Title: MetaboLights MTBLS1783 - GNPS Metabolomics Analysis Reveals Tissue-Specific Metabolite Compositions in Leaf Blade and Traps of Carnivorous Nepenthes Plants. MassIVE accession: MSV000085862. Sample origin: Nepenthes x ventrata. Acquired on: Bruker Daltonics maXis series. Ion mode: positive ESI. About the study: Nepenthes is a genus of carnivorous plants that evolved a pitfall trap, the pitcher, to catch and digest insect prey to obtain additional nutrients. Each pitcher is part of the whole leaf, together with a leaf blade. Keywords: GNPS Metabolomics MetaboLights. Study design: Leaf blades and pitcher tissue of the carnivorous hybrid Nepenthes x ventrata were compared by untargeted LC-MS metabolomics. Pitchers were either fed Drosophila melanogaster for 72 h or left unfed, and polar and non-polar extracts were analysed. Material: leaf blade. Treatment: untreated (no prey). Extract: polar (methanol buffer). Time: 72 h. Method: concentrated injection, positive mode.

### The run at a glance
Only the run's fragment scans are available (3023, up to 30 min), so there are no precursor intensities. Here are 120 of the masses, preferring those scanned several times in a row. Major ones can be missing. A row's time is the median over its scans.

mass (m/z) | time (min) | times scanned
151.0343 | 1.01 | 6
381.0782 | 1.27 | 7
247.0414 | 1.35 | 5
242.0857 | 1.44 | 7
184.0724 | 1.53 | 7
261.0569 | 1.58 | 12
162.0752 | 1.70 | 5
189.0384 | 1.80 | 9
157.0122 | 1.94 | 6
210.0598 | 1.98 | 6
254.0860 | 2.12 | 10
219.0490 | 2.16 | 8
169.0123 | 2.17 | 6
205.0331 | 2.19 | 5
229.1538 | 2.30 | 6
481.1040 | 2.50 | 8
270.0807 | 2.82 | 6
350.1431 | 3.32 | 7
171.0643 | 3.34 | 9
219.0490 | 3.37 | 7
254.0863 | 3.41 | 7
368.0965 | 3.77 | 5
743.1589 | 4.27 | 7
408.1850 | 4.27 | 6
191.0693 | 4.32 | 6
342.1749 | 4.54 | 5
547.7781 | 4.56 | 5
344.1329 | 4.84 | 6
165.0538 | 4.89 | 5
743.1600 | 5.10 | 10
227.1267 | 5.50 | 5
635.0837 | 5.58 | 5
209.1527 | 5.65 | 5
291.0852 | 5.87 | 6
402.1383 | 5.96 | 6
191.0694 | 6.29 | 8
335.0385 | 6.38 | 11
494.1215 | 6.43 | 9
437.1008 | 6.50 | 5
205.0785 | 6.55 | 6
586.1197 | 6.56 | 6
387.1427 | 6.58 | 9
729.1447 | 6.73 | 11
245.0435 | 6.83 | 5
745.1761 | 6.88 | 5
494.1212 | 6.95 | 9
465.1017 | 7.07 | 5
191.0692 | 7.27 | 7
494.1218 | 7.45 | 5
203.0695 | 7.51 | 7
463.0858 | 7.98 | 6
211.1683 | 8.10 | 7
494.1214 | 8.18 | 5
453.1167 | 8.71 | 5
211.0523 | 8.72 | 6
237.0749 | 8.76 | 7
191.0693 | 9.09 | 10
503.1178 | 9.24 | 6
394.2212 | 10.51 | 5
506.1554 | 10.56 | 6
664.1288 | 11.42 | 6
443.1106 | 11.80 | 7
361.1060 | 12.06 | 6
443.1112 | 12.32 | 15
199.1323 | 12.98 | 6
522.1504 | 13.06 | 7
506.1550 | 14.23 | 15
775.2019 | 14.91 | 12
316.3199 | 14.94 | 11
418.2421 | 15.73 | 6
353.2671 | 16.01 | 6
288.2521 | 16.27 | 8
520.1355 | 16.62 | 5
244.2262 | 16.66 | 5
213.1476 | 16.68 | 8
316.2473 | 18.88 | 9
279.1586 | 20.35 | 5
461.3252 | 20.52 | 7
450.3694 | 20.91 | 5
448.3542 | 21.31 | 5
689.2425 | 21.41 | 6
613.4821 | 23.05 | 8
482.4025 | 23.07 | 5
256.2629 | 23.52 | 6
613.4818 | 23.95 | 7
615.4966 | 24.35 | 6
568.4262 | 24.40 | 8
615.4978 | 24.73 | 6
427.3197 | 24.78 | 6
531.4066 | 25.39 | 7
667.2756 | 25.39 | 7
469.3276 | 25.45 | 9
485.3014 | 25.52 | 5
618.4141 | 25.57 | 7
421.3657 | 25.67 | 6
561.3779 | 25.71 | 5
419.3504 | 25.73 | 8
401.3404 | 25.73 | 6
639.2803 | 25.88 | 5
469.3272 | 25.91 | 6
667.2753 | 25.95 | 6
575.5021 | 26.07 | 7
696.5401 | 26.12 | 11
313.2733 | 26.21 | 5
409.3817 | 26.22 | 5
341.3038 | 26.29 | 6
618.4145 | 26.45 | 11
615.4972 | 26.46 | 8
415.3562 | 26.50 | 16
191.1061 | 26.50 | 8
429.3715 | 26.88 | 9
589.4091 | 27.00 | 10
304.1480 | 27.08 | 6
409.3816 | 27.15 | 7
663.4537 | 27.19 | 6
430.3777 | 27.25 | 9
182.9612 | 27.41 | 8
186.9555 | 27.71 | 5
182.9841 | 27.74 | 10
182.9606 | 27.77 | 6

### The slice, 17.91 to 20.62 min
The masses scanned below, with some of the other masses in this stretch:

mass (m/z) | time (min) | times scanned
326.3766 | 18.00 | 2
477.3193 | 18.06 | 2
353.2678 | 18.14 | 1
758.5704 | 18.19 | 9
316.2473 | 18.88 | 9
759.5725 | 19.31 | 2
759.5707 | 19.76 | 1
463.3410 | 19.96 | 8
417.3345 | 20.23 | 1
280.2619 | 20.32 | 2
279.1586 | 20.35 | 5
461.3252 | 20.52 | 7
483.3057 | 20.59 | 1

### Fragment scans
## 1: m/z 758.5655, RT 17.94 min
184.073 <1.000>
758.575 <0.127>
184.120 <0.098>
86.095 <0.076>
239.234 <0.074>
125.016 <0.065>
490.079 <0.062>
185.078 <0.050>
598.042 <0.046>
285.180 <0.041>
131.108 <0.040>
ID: [M+H]+ of PC 34:2, C42H80NO8P (rule-based lipid annotation). Only the total of carbons and double bonds is known.
Annotated peaks: 758.575 = precursor; 184.073 = C5H15NO4P+

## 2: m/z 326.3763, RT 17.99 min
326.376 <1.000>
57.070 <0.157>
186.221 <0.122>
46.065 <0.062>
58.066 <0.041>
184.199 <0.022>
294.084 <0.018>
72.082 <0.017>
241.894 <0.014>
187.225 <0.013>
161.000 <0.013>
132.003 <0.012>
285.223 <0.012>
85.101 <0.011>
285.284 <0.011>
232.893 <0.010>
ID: Tentatively Didecyl-dimethylammonium, CCCCCCCCCC[N+](C)(C)CCCCCCCCCC or a related isomer (C22H48N, [M]+). Confidence 0.68. Likely class: Organonitrogen compounds.
Annotated peaks: 326.376 = precursor; 186.221 = C12H28N+; 85.101 = C6H13+; 58.066 = C3H8N+; 57.070 = C4H9+; 46.065 = C2H8N+

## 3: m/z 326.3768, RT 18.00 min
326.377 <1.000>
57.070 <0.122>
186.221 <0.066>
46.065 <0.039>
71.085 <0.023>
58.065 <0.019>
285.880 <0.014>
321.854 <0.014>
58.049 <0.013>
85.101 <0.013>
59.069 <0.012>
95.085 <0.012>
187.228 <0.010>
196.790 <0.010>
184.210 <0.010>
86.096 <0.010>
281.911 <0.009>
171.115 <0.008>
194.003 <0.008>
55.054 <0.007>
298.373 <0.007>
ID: Didecyl-dimethylammonium, CCCCCCCCCC[N+](C)(C)CCCCCCCCCC or a close isomer (C22H48N, [M]+). Confidence 0.90.
Annotated peaks: 326.377 = precursor; 186.221 = C12H28N+; 86.096 = C5H12N+; 85.101 = C6H13+; 71.085 = C5H11+; 58.065 = C3H8N+; 57.070 = C4H9+; 55.054 = C4H7+; 46.065 = C2H8N+

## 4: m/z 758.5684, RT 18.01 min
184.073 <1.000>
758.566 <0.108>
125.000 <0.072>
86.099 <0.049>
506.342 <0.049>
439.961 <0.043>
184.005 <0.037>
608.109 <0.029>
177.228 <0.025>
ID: Level 3: PC 34:2 | C42H80NO8P | [M+H]+.
Annotated peaks: 758.566 = precursor; 184.073 = C5H15NO4P+; 125.000 = C2H6O4P+

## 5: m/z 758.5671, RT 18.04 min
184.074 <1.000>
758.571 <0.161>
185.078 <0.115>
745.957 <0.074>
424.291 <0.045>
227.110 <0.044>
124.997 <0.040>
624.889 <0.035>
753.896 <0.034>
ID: Lipid: PC 34:2 (C42H80NO8P, [M+H]+).
Annotated peaks: 758.571 = precursor; 184.074 = C5H15NO4P+

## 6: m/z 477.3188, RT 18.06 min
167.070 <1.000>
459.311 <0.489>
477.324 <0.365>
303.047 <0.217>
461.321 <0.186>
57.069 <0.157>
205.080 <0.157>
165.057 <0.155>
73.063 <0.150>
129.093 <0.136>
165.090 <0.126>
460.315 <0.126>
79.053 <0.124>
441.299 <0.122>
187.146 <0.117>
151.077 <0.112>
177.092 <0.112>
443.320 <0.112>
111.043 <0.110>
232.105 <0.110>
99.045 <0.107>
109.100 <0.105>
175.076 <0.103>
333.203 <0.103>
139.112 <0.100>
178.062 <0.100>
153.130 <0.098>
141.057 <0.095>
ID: Tentative composition C28H45O6+.

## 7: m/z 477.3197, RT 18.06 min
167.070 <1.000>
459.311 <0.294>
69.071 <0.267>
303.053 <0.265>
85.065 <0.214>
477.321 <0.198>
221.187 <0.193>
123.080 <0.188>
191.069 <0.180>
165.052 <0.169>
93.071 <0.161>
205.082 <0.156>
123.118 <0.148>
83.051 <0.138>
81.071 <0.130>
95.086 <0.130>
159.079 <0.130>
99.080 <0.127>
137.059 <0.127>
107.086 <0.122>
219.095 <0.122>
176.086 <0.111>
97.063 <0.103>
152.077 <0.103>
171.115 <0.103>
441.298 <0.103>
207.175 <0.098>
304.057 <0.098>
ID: The ion is C28H45O6+. Confidence 0.94.
Annotated peaks: 477.321 = precursor; 459.311 = C28H43O5+ (H2O lost); 441.298 = C28H41O4+ (2 H2O lost); 191.069 = C11H11O3+; 167.070 = C9H11O3+; 137.059 = C8H9O2+; 123.080 = C8H11O+; 107.086 = C8H11+; 99.080 = C6H11O+; 95.086 = C7H11+; 85.065 = C5H9O+; 69.071 = C5H9+

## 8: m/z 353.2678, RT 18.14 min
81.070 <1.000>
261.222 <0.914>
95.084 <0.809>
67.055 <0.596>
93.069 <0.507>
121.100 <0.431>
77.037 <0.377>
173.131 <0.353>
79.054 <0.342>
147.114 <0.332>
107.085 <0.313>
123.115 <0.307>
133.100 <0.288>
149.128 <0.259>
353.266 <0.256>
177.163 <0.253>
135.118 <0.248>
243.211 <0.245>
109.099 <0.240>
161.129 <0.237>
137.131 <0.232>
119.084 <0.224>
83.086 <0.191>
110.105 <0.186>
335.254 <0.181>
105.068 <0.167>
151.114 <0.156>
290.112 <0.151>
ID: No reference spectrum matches. No formula scored well. Small ions: 137.131 C10H17+, 107.085 C8H11+, 93.069 C7H9+, 83.086 C6H11+, 81.070 C6H9+, 79.054 C6H7+, 67.055 C5H7+.

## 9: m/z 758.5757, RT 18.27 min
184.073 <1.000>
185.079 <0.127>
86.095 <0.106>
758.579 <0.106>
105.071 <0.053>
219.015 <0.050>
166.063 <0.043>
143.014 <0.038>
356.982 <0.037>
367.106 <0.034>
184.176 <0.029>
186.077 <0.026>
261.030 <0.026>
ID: Tentatively the lipid SM 36:4;O3 (C41H77N2O7P, [M+NH4]+). A better scan would help confirm this. Confidence 0.55.
Annotated peaks: 758.579 = precursor; 219.015 = C6H8N2O5P+; 185.079 = C7H11N3O3+•; 184.073 = C5H15NO4P+; 166.063 = C5H13NO3P+

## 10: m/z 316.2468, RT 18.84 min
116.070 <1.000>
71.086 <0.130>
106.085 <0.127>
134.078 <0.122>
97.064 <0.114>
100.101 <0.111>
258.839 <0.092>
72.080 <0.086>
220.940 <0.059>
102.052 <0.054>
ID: The ion is C17H34NO4+. A better scan would help confirm this. Confidence 0.98.
Annotated peaks: 116.070 = C5H10NO2+; 97.064 = C6H9O+; 71.086 = C5H11+

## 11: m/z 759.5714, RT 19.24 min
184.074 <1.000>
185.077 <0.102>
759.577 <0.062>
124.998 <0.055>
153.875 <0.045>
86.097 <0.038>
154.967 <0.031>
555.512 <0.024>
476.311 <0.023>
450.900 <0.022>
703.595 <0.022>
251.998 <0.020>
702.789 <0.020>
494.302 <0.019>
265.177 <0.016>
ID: [M+H]+ of PC 34:2, C42H80NO8P. The selected precursor is its M+1 isotope peak. Confidence 0.92.

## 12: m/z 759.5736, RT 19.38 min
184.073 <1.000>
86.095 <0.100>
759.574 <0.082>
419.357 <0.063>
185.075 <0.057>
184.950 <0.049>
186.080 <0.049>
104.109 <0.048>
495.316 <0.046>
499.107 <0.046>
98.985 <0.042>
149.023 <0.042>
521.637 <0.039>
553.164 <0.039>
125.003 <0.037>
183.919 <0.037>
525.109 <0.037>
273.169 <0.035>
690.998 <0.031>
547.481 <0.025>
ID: Likely the lipid PC 34:2 (C42H80NO8P, [M+H]+). The selected precursor is its M+1 isotope peak. Confidence 0.78.

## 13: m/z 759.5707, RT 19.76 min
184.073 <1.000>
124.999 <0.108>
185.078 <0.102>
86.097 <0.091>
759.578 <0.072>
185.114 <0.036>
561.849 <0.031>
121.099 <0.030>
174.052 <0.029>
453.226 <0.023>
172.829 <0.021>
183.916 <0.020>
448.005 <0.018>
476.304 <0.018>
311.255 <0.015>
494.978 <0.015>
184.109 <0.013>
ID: Tentatively the lipid PC 34:2 (C42H80NO8P, [M+H]+). The selected precursor is its M+1 isotope peak. Confidence 0.50.

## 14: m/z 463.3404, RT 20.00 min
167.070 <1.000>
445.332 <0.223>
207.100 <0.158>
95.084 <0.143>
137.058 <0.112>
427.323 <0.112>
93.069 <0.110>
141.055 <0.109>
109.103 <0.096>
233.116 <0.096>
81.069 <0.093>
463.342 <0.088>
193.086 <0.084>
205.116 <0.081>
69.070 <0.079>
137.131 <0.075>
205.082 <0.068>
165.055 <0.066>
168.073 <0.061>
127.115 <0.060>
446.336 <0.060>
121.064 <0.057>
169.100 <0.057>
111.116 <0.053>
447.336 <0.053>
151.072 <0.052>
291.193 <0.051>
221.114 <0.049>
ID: The ion is C28H47O5+. Confidence 0.97.
Annotated peaks: 463.342 = precursor; 445.332 = C28H45O4+ (H2O lost); 233.116 = C14H17O3+; 207.100 = C12H15O3+; 193.086 = C11H13O3+; 169.100 = C13H13+; 167.070 = C9H11O3+; 121.064 = C8H9O+; 111.116 = C8H15+; 93.069 = C7H9+; 81.069 = C6H9+; 69.070 = C5H9+

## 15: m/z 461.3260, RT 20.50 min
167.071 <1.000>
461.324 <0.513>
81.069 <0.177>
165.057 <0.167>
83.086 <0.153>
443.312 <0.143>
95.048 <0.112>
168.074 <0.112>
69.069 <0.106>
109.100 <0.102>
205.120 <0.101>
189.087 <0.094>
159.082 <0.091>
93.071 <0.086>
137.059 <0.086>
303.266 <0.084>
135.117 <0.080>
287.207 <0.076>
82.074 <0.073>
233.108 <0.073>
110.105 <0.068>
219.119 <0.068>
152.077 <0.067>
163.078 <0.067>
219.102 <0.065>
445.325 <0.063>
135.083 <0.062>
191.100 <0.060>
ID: The ion is C28H45O5+. A better scan would help confirm this.

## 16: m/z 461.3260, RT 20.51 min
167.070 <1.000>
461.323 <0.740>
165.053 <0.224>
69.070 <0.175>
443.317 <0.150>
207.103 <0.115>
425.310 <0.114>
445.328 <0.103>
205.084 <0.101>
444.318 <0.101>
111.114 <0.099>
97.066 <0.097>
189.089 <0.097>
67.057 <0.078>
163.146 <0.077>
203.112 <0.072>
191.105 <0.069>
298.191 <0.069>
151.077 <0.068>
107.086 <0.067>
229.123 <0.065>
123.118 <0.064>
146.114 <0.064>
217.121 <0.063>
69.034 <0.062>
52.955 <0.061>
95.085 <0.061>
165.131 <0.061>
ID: The ion is C28H45O5+. A better scan would help confirm this. Confidence 0.95.
Annotated peaks: 461.323 = precursor; 217.121 = C14H17O2+; 205.084 = C12H13O3+; 167.070 = C9H11O3+; 165.053 = C9H9O3+; 107.086 = C8H11+; 95.085 = C7H11+; 69.070 = C5H9+; 69.034 = C4H5O+

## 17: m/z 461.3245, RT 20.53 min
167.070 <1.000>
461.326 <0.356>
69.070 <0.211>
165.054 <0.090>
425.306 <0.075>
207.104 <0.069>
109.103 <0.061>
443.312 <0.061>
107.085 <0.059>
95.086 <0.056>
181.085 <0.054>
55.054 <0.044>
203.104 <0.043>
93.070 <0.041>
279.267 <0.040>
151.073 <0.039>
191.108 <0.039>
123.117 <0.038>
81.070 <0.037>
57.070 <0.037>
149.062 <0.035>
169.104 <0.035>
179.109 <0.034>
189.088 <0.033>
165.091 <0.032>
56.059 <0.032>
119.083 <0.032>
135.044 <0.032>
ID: The ion is C28H45O5+. Confidence 0.97.
Annotated peaks: 461.326 = precursor; 425.306 = C28H41O3+ (2 H2O lost); 279.267 = C19H35O+; 181.085 = C10H13O3+; 167.070 = C9H11O3+; 165.054 = C9H9O3+; 107.085 = C8H11+; 95.086 = C7H11+; 93.070 = C7H9+; 69.070 = C5H9+; 55.054 = C4H7+

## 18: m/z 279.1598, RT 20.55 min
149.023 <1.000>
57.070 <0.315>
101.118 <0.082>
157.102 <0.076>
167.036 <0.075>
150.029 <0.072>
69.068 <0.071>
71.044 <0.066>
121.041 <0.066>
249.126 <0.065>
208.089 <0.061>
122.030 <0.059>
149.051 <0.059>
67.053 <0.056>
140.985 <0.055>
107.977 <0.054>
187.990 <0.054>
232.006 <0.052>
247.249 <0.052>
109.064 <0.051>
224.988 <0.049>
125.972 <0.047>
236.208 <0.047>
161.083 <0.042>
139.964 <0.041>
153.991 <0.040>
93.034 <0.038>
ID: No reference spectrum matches. No formula scored well. Small ions: 67.053 C5H7+, 57.070 C4H9+.

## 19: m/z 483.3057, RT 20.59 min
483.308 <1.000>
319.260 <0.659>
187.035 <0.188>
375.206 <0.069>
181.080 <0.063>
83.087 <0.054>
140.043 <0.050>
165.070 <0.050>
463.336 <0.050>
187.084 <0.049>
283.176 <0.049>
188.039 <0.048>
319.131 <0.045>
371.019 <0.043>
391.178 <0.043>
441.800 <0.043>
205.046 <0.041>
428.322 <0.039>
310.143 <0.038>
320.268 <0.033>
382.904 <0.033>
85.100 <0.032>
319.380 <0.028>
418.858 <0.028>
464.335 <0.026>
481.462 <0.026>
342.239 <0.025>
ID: The ion is C28H44NaO5+. Another ion of the same compound would help confirm this. Confidence 0.95.
Annotated peaks: 483.308 = precursor; 319.260 = C19H36NaO2+; 205.046 = C9H10NaO4+; 187.035 = C9H8NaO3+; 165.070 = C13H9+

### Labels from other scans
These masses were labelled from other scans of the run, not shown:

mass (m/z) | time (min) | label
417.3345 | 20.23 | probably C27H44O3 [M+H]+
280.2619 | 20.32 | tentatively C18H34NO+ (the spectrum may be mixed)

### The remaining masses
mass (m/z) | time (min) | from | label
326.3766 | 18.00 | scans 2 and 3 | Didecyl-dimethylammonium or an isomer, C22H48N [M]+, usually a lab contaminant
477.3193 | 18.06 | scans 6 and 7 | tentatively C28H45O6+
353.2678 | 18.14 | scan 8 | not assigned
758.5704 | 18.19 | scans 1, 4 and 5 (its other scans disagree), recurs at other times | PC 34:2, C42H80NO8P [M+H]+ (perhaps background, or a peak's tail)
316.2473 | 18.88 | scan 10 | probably C17H34NO4+
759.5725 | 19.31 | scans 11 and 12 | perhaps an isotope peak of C42H81NO8P+
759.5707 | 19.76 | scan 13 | perhaps an isotope peak of C42H81NO8P+
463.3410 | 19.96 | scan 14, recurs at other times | C28H47O5+ (perhaps background, or a peak's tail)
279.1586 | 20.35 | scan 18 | not assigned
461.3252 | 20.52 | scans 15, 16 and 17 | probably C28H45O5+
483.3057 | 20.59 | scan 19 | probably C28H44NaO5+